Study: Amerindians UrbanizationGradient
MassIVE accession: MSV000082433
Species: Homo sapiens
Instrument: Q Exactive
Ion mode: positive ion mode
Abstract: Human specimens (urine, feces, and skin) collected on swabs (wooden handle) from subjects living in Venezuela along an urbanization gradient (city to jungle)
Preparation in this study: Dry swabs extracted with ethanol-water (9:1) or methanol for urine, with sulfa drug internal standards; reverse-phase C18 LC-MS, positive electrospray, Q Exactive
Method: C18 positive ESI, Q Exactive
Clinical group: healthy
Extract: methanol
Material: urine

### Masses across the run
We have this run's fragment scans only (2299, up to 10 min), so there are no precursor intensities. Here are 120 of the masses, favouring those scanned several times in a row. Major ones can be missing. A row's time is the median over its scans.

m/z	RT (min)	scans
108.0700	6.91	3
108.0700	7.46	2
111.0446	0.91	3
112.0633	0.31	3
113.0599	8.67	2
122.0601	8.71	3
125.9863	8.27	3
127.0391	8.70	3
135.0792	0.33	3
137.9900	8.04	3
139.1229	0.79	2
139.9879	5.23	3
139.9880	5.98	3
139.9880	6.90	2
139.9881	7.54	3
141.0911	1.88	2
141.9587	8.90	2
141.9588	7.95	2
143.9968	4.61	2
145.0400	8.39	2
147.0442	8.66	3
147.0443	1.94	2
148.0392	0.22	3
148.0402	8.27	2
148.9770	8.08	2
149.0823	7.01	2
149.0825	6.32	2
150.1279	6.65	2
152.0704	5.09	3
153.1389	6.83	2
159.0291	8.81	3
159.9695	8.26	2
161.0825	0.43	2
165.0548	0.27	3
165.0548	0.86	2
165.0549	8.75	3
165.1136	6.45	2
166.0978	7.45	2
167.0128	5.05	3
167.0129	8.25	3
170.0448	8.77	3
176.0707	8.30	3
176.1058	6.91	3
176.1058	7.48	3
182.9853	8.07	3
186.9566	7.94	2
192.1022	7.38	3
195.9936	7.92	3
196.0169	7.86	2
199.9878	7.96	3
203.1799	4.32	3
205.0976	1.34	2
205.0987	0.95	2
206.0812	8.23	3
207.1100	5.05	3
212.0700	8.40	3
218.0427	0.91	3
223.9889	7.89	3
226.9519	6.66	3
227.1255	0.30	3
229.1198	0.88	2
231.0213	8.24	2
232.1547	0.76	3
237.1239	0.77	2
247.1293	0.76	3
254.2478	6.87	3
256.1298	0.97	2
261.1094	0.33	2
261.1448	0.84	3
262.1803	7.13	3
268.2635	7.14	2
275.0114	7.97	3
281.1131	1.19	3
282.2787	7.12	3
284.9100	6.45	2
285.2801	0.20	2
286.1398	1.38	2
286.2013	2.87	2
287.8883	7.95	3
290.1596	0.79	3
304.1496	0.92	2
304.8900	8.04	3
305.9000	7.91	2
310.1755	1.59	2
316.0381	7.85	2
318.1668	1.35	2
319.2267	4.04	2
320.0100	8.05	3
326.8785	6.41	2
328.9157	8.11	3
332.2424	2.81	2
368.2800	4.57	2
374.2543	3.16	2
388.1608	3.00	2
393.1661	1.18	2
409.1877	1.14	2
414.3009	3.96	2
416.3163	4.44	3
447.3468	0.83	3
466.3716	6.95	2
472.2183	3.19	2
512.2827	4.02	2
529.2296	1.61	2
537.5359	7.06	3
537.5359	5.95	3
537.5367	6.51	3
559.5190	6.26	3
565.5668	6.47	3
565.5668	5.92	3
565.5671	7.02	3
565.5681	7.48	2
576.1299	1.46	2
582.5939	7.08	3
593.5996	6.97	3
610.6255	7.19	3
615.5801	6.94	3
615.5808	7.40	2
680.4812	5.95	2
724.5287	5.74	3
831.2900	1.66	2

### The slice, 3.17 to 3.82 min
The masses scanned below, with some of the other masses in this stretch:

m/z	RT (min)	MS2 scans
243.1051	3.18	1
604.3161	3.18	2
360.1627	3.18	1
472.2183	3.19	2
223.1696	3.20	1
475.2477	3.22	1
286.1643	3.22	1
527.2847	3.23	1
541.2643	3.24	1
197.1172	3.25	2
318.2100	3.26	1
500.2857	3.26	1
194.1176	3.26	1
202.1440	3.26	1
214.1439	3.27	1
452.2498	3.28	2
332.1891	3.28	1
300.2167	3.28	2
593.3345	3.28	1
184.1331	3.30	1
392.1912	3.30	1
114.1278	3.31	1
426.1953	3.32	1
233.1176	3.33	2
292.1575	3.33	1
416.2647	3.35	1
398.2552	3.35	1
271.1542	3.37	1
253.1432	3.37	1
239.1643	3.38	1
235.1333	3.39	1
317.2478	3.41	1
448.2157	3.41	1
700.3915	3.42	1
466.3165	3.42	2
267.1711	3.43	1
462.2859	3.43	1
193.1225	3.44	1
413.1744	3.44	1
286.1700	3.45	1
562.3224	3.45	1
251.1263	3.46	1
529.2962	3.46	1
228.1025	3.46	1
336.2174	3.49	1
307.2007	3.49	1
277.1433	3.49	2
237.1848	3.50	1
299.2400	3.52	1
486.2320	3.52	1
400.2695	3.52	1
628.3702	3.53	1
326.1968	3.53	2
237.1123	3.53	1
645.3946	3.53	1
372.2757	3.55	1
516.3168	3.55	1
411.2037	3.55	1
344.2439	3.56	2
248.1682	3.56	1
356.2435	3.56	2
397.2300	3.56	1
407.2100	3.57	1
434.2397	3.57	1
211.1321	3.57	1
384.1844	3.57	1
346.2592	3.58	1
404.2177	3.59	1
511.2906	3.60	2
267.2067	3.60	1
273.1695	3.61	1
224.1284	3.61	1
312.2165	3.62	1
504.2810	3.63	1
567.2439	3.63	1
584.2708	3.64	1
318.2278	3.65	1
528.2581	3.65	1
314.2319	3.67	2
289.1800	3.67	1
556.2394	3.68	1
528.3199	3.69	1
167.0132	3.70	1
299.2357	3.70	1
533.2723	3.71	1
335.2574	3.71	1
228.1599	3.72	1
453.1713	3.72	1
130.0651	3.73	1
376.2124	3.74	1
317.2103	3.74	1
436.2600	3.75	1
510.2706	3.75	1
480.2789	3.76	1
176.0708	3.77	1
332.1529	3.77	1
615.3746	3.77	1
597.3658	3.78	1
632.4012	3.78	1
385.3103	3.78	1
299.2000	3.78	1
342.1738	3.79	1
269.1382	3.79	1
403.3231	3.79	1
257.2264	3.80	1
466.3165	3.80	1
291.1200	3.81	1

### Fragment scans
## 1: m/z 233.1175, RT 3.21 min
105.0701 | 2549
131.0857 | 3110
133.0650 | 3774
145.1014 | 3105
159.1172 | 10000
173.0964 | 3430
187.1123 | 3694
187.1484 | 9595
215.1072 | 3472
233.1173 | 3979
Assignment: The ion is C14H17O3+.
Peaks: m/z 233.1173 precursor; m/z 215.1072 C14H15O2+ loss of H2O; m/z 187.1123 C13H15O+ loss of CH2O2; m/z 173.0964 C12H13O+ loss of C2H4O2; m/z 159.1172 C12H15+ loss of C2H2O3; m/z 145.1014 C11H13+ loss of C3H4O3; m/z 133.0650 C9H9O+ loss of C5H8O2; m/z 131.0857 C10H11+ loss of C4H6O3; m/z 105.0701 C8H9+ loss of C6H8O3

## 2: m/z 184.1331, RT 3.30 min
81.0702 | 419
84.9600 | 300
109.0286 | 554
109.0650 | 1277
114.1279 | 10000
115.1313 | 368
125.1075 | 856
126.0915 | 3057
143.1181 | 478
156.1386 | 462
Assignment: The ion is C10H18NO2+.
Peaks: m/z 156.1386 C9H18NO+ loss of CO; m/z 126.0915 C7H12NO+ loss of C3H6O; m/z 114.1279 C7H16N+ loss of C3H2O2; m/z 109.0650 C7H9O+ loss of C3H9NO; m/z 81.0702 C6H9+ loss of C4H9NO2
Ranked candidates for C10H19NO3 [M+H-H2O]+: N-Acetylaminooctanoic acid, CCCCCCC(NC(C)=O)C(=O)O: 0.29; something else: 0.71

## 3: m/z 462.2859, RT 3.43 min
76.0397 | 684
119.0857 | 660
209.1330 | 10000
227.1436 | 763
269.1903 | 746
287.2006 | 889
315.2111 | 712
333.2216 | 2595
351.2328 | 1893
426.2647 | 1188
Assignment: Ion C26H40NO6+, likely [M+H]+ of C26H39NO6; structure open. Class: Steroids and steroid derivatives.
Peaks: m/z 426.2647 C26H36NO4+ loss of 2 H2O; m/z 351.2328 C24H31O2+; m/z 333.2216 C24H29O+; m/z 315.2111 C24H27+; m/z 287.2006 C19H27O2+ loss of C7H13NO4; m/z 269.1903 C19H25O+ loss of C7H15NO5; m/z 227.1436 C16H19O+; m/z 209.1330 C16H17+; m/z 119.0857 C9H11+; m/z 76.0397 C2H6NO2+
Ranked candidates for C26H39NO6 [M+H]+: CC(CCC(=O)NCC(=O)O)C1CCC2C3C(O)CC4=CC(=O)CCC4(C)C3CC(O)C12C (in silico): 0.10; something else: 0.90

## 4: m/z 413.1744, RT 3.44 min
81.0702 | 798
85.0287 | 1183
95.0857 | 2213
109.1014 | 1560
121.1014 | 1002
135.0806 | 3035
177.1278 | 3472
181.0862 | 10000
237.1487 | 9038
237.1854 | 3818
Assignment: Small ions: 121.1014 C9H13+, 109.1014 C8H13+, 95.0857 C7H11+, 85.0287 C4H5O2+, 81.0702 C6H9+. Formula candidates: C19H29N2O6S+ 0.27; C20H30O7P+ 0.11.

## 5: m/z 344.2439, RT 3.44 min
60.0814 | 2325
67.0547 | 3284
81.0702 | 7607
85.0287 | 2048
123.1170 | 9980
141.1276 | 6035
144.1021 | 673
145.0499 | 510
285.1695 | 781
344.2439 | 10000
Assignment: Ion C18H34NO5+, likely [M+H]+ of C18H33NO5; structure open.
Peaks: m/z 344.2439 precursor; m/z 285.1695 C15H25O5+ loss of C3H9N; m/z 145.0499 C6H9O4+ loss of C12H25NO; m/z 144.1021 C7H14NO2+; m/z 141.1276 C9H17O+; m/z 123.1170 C9H15+; m/z 85.0287 C4H5O2+; m/z 81.0702 C6H9+; m/z 67.0547 C5H7+; m/z 60.0814 C3H10N+

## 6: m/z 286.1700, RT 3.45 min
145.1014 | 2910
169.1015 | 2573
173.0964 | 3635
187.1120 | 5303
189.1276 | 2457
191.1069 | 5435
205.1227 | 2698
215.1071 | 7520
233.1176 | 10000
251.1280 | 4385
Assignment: No annotation.

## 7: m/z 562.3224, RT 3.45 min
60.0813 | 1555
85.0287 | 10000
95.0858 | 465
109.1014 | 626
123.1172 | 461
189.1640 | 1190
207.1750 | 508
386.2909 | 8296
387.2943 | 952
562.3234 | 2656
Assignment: Ion C27H48NO11+, likely [M+H]+ of C27H47NO11; structure open.
Peaks: m/z 562.3234 precursor; m/z 386.2909 C21H40NO5+ loss of C6H8O6; m/z 207.1750 C14H23O+; m/z 189.1640 C14H21+; m/z 123.1172 C9H15+; m/z 109.1014 C8H13+; m/z 95.0858 C7H11+; m/z 85.0287 C4H5O2+; m/z 60.0813 C3H10N+

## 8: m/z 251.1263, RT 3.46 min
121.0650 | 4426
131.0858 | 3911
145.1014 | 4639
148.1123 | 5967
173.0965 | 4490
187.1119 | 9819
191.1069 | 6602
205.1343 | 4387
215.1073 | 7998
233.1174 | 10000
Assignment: Small ions: 148.1123 C10H14N+, 145.1014 C11H13+, 131.0858 C10H11+.

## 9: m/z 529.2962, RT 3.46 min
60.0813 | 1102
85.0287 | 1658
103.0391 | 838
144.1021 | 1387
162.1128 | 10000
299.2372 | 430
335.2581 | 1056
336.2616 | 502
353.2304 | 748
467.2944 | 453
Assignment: Small ions: 103.0391 C4H7O3+, 85.0287 C4H5O2+, 60.0813 C3H10N+. Often a marker: 85.0287 (the acylcarnitine marker); isomers are possible. Formula candidates: C22H45N2O12+ 0.10; C26H45N2O7S+ 0.10.

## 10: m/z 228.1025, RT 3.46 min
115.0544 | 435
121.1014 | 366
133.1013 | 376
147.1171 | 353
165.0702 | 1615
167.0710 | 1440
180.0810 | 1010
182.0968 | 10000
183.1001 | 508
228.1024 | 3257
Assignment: Ion C14H14NO2+, likely [M+H]+ of C14H13NO2; structure open.
Peaks: m/z 228.1024 precursor; m/z 182.0968 C13H12N+ loss of CH2O2; m/z 180.0810 C13H10N+ loss of CH4O2; m/z 165.0702 C13H9+ loss of CH5NO2; m/z 115.0544 C9H7+ loss of C5H7NO2

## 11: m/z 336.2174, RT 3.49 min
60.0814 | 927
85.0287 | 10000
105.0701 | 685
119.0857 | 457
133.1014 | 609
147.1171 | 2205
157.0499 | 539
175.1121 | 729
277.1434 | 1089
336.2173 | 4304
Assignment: Tentative composition C19H30NO4+.
Peaks: m/z 336.2173 precursor; m/z 277.1434 C16H21O4+ loss of C3H9N; m/z 175.1121 C12H15O+ loss of C7H15NO3; m/z 157.0499 C7H9O4+ loss of C12H21N; m/z 147.1171 C11H15+ loss of C8H15NO4; m/z 133.1014 C10H13+; m/z 119.0857 C9H11+; m/z 105.0701 C8H9+; m/z 85.0287 C4H5O2+; m/z 60.0814 C3H10N+

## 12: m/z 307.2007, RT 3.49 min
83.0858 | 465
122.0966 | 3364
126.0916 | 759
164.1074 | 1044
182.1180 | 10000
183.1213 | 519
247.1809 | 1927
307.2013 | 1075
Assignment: Tentative composition C17H27N2O3+.
Peaks: m/z 307.2013 precursor; m/z 247.1809 C15H23N2O+ loss of C2H4O2; m/z 182.1180 C10H16NO2+ loss of C7H11NO; m/z 164.1074 C10H14NO+ loss of C7H13NO2; m/z 126.0916 C7H12NO+ loss of C10H15NO2; m/z 122.0966 C8H12N+ loss of C9H15NO3; m/z 83.0858 C6H11+

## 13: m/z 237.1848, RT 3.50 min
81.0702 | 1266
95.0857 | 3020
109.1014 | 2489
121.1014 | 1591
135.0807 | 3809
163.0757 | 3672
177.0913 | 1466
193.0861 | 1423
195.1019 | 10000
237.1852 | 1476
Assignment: The ion is C15H25O2+. Much of the strong signal is not assigned to this ion.

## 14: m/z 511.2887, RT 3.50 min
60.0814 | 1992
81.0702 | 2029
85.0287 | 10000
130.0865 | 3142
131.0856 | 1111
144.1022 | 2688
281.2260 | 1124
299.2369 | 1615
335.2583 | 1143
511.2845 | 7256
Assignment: Neutral losses: C6H8O6 to 335.2583. Small ions: 131.0856 C10H11+, 85.0287 C4H5O2+, 81.0702 C6H9+, 60.0814 C3H10N+. Often a marker: 85.0287 (the acylcarnitine marker); isomers are possible. Formula candidates: C22H43N2O11+ 0.08.

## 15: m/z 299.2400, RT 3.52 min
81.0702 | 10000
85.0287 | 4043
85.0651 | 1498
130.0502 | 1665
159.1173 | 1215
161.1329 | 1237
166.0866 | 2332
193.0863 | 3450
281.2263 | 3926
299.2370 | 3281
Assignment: Tentative composition C21H31O+.
Peaks: m/z 299.2370 precursor; m/z 281.2263 C21H29+ loss of H2O; m/z 161.1329 C12H17+ loss of C9H14O; m/z 159.1173 C12H15+ loss of C9H16O; m/z 85.0651 C5H9O+; m/z 81.0702 C6H9+

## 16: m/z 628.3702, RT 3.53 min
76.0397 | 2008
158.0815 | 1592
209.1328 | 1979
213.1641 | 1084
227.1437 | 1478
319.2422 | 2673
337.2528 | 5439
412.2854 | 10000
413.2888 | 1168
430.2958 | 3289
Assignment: Ion C32H54NO11+, likely [M+H]+ of C32H53NO11; structure open. Class: Steroids and steroid derivatives.
Peaks: m/z 430.2958 C26H40NO4+ loss of C6H14O7; m/z 337.2528 C24H33O+; m/z 319.2422 C24H31+; m/z 227.1437 C16H19O+; m/z 213.1641 C16H21+; m/z 209.1328 C16H17+; m/z 158.0815 C7H12NO3+; m/z 76.0397 C2H6NO2+
Ranked candidates for C32H53NO11 [M+H]+: CC(CCC(=O)NCC(=O)O)C1CCC2C3C(O)CC4CC(OC5OC(CO)C(O)C(O)C5O)CCC4(C)C3CC(O)C12C (in silico): 0.08; CC(CCC(=O)NCC(=O)O)C1CCC2C3C(O)CC4CC(O)CCC4(C)C3CC(OC3OC(CO)C(O)C(O)C3O)C12C (in silico): 0.03; something else: 0.89

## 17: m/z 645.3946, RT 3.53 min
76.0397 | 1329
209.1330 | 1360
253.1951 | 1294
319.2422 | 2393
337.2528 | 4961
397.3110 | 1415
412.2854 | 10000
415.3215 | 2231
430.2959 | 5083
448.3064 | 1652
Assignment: Appears at about the same time as scan 16, and together they fit one molecule, C32H53NO11, as [M+H]+ there and [M+NH4]+ here. So this ion is probably C32H57N2O11+.
Peaks: m/z 448.3064 C26H42NO5+ loss of C6H15NO6; m/z 415.3215 C27H43O3+; m/z 337.2528 C24H33O+; m/z 319.2422 C24H31+; m/z 253.1951 C19H25+; m/z 209.1330 C16H17+; m/z 76.0397 C2H6NO2+
Ranked candidates for C32H53NO11 [M+NH4]+: CC(CCC(=O)NCC(=O)O)C1CCC2C3C(O)CC4CC(OC5OC(CO)C(O)C(O)C5O)CCC4(C)C3CC(O)C12C (in silico): 0.07; CC(CCC(=O)NCC(=O)O)C1CCC2C3C(O)CC4CC(O)CCC4(C)C3CC(OC3OC(CO)C(O)C(O)C3O)C12C (in silico): 0.04; something else: 0.89

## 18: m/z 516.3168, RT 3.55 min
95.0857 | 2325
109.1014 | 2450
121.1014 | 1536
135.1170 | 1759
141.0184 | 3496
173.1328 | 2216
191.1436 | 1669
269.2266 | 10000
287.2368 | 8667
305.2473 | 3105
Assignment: Ion C26H46NO9+, likely [M+NH4]+ of C26H42O9; structure open.
Peaks: m/z 305.2473 C20H33O2+; m/z 287.2368 C20H31O+; m/z 269.2266 C20H29+; m/z 191.1436 C13H19O+; m/z 173.1328 C13H17+; m/z 141.0184 C6H5O4+; m/z 135.1170 C10H15+; m/z 121.1014 C9H13+; m/z 109.1014 C8H13+; m/z 95.0857 C7H11+

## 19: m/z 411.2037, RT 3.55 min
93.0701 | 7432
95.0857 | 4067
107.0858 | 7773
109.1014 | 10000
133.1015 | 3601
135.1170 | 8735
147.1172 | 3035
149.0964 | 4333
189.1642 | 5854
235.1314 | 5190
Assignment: Tentative composition C21H31O8+.
Peaks: m/z 189.1642 C14H21+; m/z 149.0964 C10H13O+; m/z 147.1172 C11H15+; m/z 135.1170 C10H15+; m/z 133.1015 C10H13+; m/z 109.1014 C8H13+; m/z 107.0858 C8H11+; m/z 95.0857 C7H11+; m/z 93.0701 C7H9+

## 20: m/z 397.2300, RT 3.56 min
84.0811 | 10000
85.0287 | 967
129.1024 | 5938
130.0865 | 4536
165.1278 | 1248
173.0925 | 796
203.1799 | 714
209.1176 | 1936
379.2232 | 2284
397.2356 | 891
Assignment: Ion C20H33N2O6+, likely [M+H]+ of C20H32N2O6; structure open.
Peaks: m/z 397.2356 precursor; m/z 379.2232 C20H31N2O5+ loss of H2O; m/z 209.1176 C12H17O3+ loss of C8H16N2O3; m/z 203.1799 C15H23+ loss of C5H10N2O6; m/z 173.0925 C7H13N2O3+; m/z 165.1278 C11H17O+; m/z 130.0865 C6H12NO2+; m/z 129.1024 C6H13N2O+; m/z 85.0287 C4H5O2+; m/z 84.0811 C5H10N+

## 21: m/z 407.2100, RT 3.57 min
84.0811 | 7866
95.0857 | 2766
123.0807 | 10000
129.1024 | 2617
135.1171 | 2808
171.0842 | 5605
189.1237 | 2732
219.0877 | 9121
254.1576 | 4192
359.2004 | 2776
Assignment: Small ions: 135.1171 C10H15+, 95.0857 C7H11+, 84.0811 C5H10N+. Often a marker: 84.0811 (lysine or pipecolate immonium); isomers are possible.

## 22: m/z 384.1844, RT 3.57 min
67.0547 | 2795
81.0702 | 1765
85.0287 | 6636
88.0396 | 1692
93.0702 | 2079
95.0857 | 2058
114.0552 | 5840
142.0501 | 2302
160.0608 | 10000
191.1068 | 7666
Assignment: Tentative composition C19H30NO5S+. This ion alone may not settle the call.
Peaks: m/z 191.1068 C12H15O2+ loss of C7H15NO3S; m/z 160.0608 C6H10NO4+; m/z 142.0501 C6H8NO3+; m/z 114.0552 C5H8NO2+; m/z 95.0857 C7H11+; m/z 93.0702 C7H9+; m/z 88.0396 C3H6NO2+; m/z 85.0287 C4H5O2+; m/z 81.0702 C6H9+; m/z 67.0547 C5H7+

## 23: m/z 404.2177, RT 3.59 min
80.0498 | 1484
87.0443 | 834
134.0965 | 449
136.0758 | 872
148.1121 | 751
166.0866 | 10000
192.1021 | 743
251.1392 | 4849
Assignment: Tentative composition C21H30N3O5+.
Peaks: m/z 251.1392 C13H19N2O3+ loss of C8H11NO2; m/z 192.1021 C11H14NO2+; m/z 166.0866 C9H12NO2+; m/z 148.1121 C10H14N+; m/z 136.0758 C8H10NO+; m/z 134.0965 C9H12N+; m/z 87.0443 C4H7O2+; m/z 80.0498 C5H6N+

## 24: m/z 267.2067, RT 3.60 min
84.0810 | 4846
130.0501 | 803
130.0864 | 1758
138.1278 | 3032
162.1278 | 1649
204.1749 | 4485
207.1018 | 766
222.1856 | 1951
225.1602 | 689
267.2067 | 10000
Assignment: [M+H]+ of C15H26N2O2; best candidate, uncertain: 2-amino-6-(2-pentylpyrrol-1-yl)hexanoic acid, CCCCCc1cccn1CCCCC(N)C(=O)O.
Peaks: m/z 267.2067 precursor; m/z 225.1602 C12H21N2O2+ loss of C3H6; m/z 222.1856 C14H24NO+ loss of CH3NO; m/z 204.1749 C14H22N+ loss of CH5NO2; m/z 162.1278 C11H16N+ loss of C4H11NO2; m/z 138.1278 C9H16N+ loss of C6H11NO2; m/z 130.0864 C6H12NO2+ loss of C9H15N; m/z 84.0810 C5H10N+ loss of C10H17NO2
Ranked candidates for C15H26N2O2 [M+H]+: 2-amino-6-(2-pentylpyrrol-1-yl)hexanoic acid, CCCCCc1cccn1CCCCC(N)C(=O)O: 0.59; CCCC=CCC=CC=NCCCCC(N)C(=O)O (in silico): 0.03; something else: 0.38

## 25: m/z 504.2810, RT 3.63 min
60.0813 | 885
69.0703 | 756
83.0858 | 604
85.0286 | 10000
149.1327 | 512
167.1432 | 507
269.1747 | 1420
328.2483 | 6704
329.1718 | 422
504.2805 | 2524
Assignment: Tentative composition C24H42NO10+. This scan alone may not settle the call.
Peaks: m/z 504.2805 precursor; m/z 328.2483 C18H34NO4+ loss of C6H8O6; m/z 269.1747 C15H25O4+; m/z 167.1432 C11H19O+; m/z 149.1327 C11H17+; m/z 85.0286 C4H5O2+; m/z 83.0858 C6H11+; m/z 69.0703 C5H9+; m/z 60.0813 C3H10N+

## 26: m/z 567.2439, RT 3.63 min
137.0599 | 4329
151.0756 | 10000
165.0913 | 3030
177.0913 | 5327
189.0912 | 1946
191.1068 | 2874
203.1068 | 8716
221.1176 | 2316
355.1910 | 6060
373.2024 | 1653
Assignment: Ion C28H39O12+, likely [M+H]+ of C28H38O12; structure open.
Peaks: m/z 373.2024 C22H29O5+ loss of C6H10O7; m/z 355.1910 C22H27O4+; m/z 221.1176 C13H17O3+; m/z 203.1068 C13H15O2+; m/z 191.1068 C12H15O2+; m/z 189.0912 C12H13O2+; m/z 177.0913 C11H13O2+; m/z 165.0913 C10H13O2+; m/z 151.0756 C9H11O2+; m/z 137.0599 C8H9O2+

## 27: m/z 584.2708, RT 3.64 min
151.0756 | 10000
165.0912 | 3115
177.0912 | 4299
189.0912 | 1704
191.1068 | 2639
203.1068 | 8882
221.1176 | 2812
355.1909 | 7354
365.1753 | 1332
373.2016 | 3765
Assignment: Comes out with scan 26, and together they fit one molecule, C28H38O12, as [M+H]+ there and [M+NH4]+ here. That would make the ion C28H42NO12+.
Peaks: m/z 373.2016 C22H29O5+; m/z 355.1909 C22H27O4+; m/z 221.1176 C13H17O3+; m/z 203.1068 C13H15O2+; m/z 191.1068 C12H15O2+; m/z 189.0912 C12H13O2+; m/z 177.0912 C11H13O2+; m/z 165.0912 C10H13O2+; m/z 151.0756 C9H11O2+

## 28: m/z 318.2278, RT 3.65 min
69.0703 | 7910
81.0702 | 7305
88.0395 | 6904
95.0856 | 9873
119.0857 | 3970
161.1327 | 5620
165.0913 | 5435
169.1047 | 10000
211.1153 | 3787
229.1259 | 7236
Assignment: Tentative composition C16H32NO5+. This ion alone may not settle the call.
Peaks: m/z 165.0913 C10H13O2+; m/z 161.1327 C12H17+; m/z 119.0857 C9H11+; m/z 95.0856 C7H11+; m/z 88.0395 C3H6NO2+; m/z 81.0702 C6H9+; m/z 69.0703 C5H9+

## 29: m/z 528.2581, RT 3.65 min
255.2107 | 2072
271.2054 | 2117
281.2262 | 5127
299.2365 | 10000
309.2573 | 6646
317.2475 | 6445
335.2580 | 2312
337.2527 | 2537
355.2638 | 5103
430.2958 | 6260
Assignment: Formula candidates: C29H38NO8+ 0.24.

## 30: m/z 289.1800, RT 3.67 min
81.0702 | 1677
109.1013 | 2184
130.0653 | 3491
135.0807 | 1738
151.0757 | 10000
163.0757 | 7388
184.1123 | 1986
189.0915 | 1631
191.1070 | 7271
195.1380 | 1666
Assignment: Small ions: 109.1013 C8H13+, 81.0702 C6H9+.

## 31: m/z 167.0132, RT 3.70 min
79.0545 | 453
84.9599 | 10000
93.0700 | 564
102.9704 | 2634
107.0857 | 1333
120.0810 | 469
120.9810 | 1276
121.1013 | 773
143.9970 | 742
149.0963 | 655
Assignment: Likely inorganic or metal-containing ion.

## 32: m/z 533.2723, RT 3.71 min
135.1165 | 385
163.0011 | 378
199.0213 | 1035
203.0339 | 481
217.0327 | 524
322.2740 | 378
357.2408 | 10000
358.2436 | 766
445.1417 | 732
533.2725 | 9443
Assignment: Ion C27H42NaO9+, likely [M+Na]+ of C27H42O9; structure open. Class: Steroids and steroid derivatives.
Peaks: m/z 533.2725 precursor; m/z 357.2408 C21H34NaO3+ loss of C6H8O6; m/z 217.0327 C6H10NaO7+; m/z 203.0339 C11H7O4+; m/z 199.0213 C6H8NaO6+
Ranked candidates for C27H42O9 [M+Na]+: 17alpha-hydroxypregnanolone glucuronide, CC(=O)C1(O)CCC2C3CCC4CC(OC5OC(C(=O)O)C(O)C(O)C5O)CCC4(C)C3CCC21C: 0.08; CC12CCC(O)CC1CCC1C2CCC2(C)C(C(=O)COC3OC(C(=O)O)C(O)C(O)C3O)CCC12: 0.06; something else: 0.86

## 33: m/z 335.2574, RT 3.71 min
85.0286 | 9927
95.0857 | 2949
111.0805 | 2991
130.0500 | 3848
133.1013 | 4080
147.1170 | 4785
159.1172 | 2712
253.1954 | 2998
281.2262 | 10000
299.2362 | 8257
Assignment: The ion is C21H35O3+. Class: Steroids and steroid derivatives.
Peaks: m/z 299.2362 C21H31O+ loss of 2 H2O; m/z 281.2262 C21H29+ loss of 3 H2O; m/z 253.1954 C19H25+; m/z 159.1172 C12H15+ loss of C9H20O3; m/z 147.1170 C11H15+ loss of C10H20O3; m/z 133.1013 C10H13+; m/z 111.0805 C7H11O+; m/z 95.0857 C7H11+; m/z 85.0286 C4H5O2+

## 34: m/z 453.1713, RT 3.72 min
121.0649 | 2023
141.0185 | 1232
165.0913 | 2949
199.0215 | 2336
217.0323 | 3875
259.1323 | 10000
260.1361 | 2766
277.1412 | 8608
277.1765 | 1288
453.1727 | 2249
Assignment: Ion C20H30NaO10+, likely [M+Na]+ of C20H30O10; structure open. This scan alone may not settle the call.
Peaks: m/z 453.1727 precursor; m/z 277.1765 C15H26NaO3+ loss of C5H4O7; m/z 277.1412 C14H22NaO4+ loss of C6H8O6; m/z 217.0323 C6H10NaO7+; m/z 199.0215 C6H8NaO6+; m/z 165.0913 C10H13O2+; m/z 141.0185 C6H5O4+; m/z 121.0649 C8H9O+

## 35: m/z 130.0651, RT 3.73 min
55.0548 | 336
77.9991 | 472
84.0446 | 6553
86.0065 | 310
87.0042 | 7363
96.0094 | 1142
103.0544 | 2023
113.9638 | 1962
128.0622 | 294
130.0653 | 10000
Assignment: Tentative composition C9H8N+. May be an in-source fragment. Much of the strong signal is not assigned to this ion.

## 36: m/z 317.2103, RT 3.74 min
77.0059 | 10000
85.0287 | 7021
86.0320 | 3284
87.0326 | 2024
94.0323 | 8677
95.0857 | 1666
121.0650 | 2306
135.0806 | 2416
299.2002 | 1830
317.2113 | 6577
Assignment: Ion C20H29O3+, likely [M+H]+ of C20H28O3; structure open.
Peaks: m/z 317.2113 precursor; m/z 299.2002 C20H27O2+ loss of H2O; m/z 135.0806 C9H11O+ loss of C11H18O2; m/z 121.0650 C8H9O+ loss of C12H20O2; m/z 95.0857 C7H11+; m/z 85.0287 C4H5O2+
Ranked candidates for C20H28O3 [M+H]+: Cafestol, CC12CCc3occc3C1CCC13CC(CCC12)C(O)(CO)C3: 0.19; CC1CCC2(C)C(C=O)=CCCC2C1(C)CCC1=COC(=O)C1: 0.05; hydroxyretinoate, CC(C=CC1=C(C)C(O)CCC1(C)C)=CC=CC(C)=CC(=O)O: 0.04; Hardwickic acid, CC1CCC2(C)C(C(=O)O)=CCCC2C1(C)CCc1ccoc1: 0.04; CC1CCC23COC(C=C2CO)CC3C1(C)CCc1ccoc1: 0.03; something else: 0.65

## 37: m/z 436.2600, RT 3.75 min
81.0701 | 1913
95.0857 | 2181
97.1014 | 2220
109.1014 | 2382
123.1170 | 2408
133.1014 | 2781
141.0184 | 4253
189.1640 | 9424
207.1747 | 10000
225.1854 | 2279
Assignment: Small ions: 133.1014 C10H13+, 123.1170 C9H15+, 109.1014 C8H13+, 97.1014 C7H13+, 95.0857 C7H11+, 81.0701 C6H9+. Formula candidates: C24H39NO4P+ 0.09.

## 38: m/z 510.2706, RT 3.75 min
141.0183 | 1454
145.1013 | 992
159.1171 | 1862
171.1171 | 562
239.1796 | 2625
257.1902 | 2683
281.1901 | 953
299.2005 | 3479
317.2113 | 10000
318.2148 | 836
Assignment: Ion C26H40NO9+, likely [M+NH4]+ of C26H36O9; structure open.
Peaks: m/z 317.2113 C20H29O3+ loss of C6H11NO6; m/z 299.2005 C20H27O2+; m/z 281.1901 C20H25O+; m/z 257.1902 C18H25O+; m/z 239.1796 C18H23+; m/z 171.1171 C13H15+; m/z 159.1171 C12H15+; m/z 145.1013 C11H13+; m/z 141.0183 C6H5O4+

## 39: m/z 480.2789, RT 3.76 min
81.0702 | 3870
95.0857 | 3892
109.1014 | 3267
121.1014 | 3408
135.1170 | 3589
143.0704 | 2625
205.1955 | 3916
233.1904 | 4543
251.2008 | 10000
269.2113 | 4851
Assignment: Ion C22H42NO10+, likely [M+NH4]+ of C22H38O10; structure open.
Peaks: m/z 269.2113 C16H29O3+; m/z 251.2008 C16H27O2+; m/z 233.1904 C16H25O+; m/z 205.1955 C15H25+; m/z 143.0704 C7H11O3+; m/z 135.1170 C10H15+; m/z 121.1014 C9H13+; m/z 109.1014 C8H13+; m/z 95.0857 C7H11+; m/z 81.0702 C6H9+

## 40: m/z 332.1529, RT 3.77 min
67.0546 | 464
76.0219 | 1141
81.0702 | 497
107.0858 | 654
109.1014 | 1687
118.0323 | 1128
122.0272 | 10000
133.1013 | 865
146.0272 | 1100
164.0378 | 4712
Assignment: Ion C15H26NO5S+, likely [M+H]+ of C15H25NO5S; structure open. Class: Carboxylic acids and derivatives.
Peaks: m/z 164.0378 C5H10NO3S+ loss of C10H16O2; m/z 146.0272 C5H8NO2S+ loss of C10H18O3; m/z 133.1013 C10H13+ loss of C5H13NO5S; m/z 122.0272 C3H8NO2S+; m/z 118.0323 C4H8NOS+; m/z 109.1014 C8H13+; m/z 107.0858 C8H11+; m/z 81.0702 C6H9+; m/z 76.0219 C2H6NS+; m/z 67.0546 C5H7+

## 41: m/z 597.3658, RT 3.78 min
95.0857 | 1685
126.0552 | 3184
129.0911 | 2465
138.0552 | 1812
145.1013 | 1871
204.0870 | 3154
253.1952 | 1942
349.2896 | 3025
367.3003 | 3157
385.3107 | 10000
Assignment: Tentative composition C32H53O10+. Class: Steroids and steroid derivatives.
Peaks: m/z 385.3107 C26H41O2+; m/z 367.3003 C26H39O+; m/z 253.1952 C19H25+; m/z 145.1013 C11H13+; m/z 129.0911 C7H13O2+; m/z 95.0857 C7H11+

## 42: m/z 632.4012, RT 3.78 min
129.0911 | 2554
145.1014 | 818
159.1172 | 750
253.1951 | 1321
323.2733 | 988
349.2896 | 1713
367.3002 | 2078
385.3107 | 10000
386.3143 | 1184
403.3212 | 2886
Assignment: Ion C32H58NO11+, likely [M+NH4]+ of C32H54O11; structure open.

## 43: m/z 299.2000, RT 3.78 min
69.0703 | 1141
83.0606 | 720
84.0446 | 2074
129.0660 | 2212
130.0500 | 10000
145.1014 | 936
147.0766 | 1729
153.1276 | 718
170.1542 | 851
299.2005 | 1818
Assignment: Small ions: 145.1014 C11H13+, 84.0446 C4H6NO+, 83.0606 C4H7N2+, 69.0703 C5H9+. Often a marker: 84.0446 (glutamate or glutamine fragment); isomers are possible.

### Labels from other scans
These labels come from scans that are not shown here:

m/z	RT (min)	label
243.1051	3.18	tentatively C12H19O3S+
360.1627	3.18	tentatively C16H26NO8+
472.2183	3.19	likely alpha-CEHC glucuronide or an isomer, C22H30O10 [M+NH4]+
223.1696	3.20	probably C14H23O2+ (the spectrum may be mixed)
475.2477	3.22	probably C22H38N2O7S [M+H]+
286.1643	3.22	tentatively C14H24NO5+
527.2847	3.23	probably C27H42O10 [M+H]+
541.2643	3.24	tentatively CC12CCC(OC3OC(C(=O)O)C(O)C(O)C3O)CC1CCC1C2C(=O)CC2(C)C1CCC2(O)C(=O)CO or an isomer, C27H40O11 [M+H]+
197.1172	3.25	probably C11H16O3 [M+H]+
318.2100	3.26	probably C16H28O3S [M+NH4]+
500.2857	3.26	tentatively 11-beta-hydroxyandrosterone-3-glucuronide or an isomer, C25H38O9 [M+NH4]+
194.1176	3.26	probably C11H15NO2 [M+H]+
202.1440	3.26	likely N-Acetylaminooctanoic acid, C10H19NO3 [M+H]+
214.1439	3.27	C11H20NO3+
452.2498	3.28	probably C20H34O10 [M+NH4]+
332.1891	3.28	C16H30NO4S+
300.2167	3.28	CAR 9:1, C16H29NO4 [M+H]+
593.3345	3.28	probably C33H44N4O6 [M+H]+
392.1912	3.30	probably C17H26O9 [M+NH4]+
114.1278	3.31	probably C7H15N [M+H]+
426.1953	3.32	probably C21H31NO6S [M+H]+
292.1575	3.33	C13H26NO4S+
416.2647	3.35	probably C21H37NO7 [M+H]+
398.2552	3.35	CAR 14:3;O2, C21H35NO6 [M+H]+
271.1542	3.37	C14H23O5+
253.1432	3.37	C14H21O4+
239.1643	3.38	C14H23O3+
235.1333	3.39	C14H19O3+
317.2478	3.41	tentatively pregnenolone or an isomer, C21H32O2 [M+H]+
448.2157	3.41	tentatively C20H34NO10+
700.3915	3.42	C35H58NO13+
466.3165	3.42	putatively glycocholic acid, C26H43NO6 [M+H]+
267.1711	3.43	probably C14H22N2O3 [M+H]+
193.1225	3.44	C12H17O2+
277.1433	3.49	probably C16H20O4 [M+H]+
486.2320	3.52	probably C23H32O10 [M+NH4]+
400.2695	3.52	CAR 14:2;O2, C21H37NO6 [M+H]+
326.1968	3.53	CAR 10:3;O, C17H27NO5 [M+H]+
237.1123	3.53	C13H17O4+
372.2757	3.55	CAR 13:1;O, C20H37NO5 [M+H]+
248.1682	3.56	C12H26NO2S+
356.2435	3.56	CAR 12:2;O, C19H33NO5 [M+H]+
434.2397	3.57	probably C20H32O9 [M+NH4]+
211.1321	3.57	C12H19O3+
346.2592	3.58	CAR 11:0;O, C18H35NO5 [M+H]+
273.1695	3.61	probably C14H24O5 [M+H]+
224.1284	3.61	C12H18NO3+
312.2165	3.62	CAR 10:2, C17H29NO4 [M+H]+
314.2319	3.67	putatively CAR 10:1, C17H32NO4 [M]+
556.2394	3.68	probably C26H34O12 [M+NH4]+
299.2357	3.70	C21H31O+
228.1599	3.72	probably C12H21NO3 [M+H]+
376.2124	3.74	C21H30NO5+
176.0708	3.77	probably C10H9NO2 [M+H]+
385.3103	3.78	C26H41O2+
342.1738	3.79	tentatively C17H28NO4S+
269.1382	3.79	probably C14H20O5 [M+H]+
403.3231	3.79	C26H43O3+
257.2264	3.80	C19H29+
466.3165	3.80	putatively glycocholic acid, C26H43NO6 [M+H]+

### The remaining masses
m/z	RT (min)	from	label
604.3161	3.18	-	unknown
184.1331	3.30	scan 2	C10H18NO2+
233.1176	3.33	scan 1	C14H17O3+
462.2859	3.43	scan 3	probably C26H39NO6 [M+H]+
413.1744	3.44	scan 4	unknown
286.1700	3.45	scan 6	unknown
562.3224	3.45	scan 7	probably C27H47NO11 [M+H]+
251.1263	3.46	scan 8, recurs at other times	unknown (perhaps background, or a peak's tail)
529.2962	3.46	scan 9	unknown
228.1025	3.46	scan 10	probably C14H13NO2 [M+H]+
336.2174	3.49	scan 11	tentatively C19H30NO4+
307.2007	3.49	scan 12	tentatively C17H27N2O3+
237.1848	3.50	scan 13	probably C15H25O2+ (the spectrum may be mixed)
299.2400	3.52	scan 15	tentatively C21H31O+
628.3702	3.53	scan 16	probably C32H53NO11 [M+H]+
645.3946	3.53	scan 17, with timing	probably [M+NH4]+ of the molecule that gives 628.3702 (C32H53NO11)
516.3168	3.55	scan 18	probably C26H42O9 [M+NH4]+
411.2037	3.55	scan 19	tentatively C21H31O8+
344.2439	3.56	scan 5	probably C18H33NO5 [M+H]+
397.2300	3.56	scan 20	probably C20H32N2O6 [M+H]+
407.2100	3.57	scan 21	unknown
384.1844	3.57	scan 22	tentatively C19H30NO5S+
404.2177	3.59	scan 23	tentatively C21H30N3O5+
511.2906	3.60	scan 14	unknown
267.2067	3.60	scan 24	tentatively 2-amino-6-(2-pentylpyrrol-1-yl)hexanoic acid, C15H26N2O2 [M+H]+
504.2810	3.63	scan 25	tentatively C24H42NO10+
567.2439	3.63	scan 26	probably C28H38O12 [M+H]+
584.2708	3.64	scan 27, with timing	probably [M+NH4]+ of the molecule that gives 567.2439 (C28H38O12)
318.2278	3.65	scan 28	tentatively C16H32NO5+
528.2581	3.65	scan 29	unknown
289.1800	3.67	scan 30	unknown
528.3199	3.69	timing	probably [M+NH4]+ of the molecule that gives 533.2723 (C27H42O9)
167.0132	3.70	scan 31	probably an inorganic or metal-containing ion
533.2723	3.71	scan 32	probably C27H42O9 [M+Na]+
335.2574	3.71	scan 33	C21H35O3+
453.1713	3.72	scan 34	probably C20H30O10 [M+Na]+
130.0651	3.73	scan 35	tentatively C9H8N+ (the spectrum may be mixed)
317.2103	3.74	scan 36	probably C20H28O3 [M+H]+
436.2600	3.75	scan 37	unknown
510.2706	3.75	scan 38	probably C26H36O9 [M+NH4]+
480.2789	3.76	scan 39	probably C22H38O10 [M+NH4]+
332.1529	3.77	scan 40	probably C15H25NO5S [M+H]+
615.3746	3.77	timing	probably [M+H]+ of the molecule that gives 632.4012 (C32H54O11)
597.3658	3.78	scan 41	tentatively C32H53O10+
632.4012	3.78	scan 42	probably C32H54O11 [M+NH4]+
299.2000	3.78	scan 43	unknown
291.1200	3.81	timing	probably [M+Na]+ of the molecule that gives 269.1382 (C14H20O5)

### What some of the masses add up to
- At 3.53 min, 2 masses probably come from one molecule, C32H53NO11: 628.3702 [M+H]+ and 645.3946 [M+NH4]+.
- At 3.63 min, 2 masses probably come from one molecule, C28H38O12: 567.2439 [M+H]+ and 584.2708 [M+NH4]+.
- At 3.71 min, 2 masses probably come from one molecule, C27H42O9: 533.2723 [M+Na]+ and 528.3199 [M+NH4]+.
- At 3.78 min, 2 masses probably come from one molecule, C32H54O11: 632.4012 [M+NH4]+ and 615.3746 [M+H]+.
- At 3.79 min, 2 masses probably come from one molecule, C14H20O5: 269.1382 [M+H]+ and 291.1200 [M+Na]+.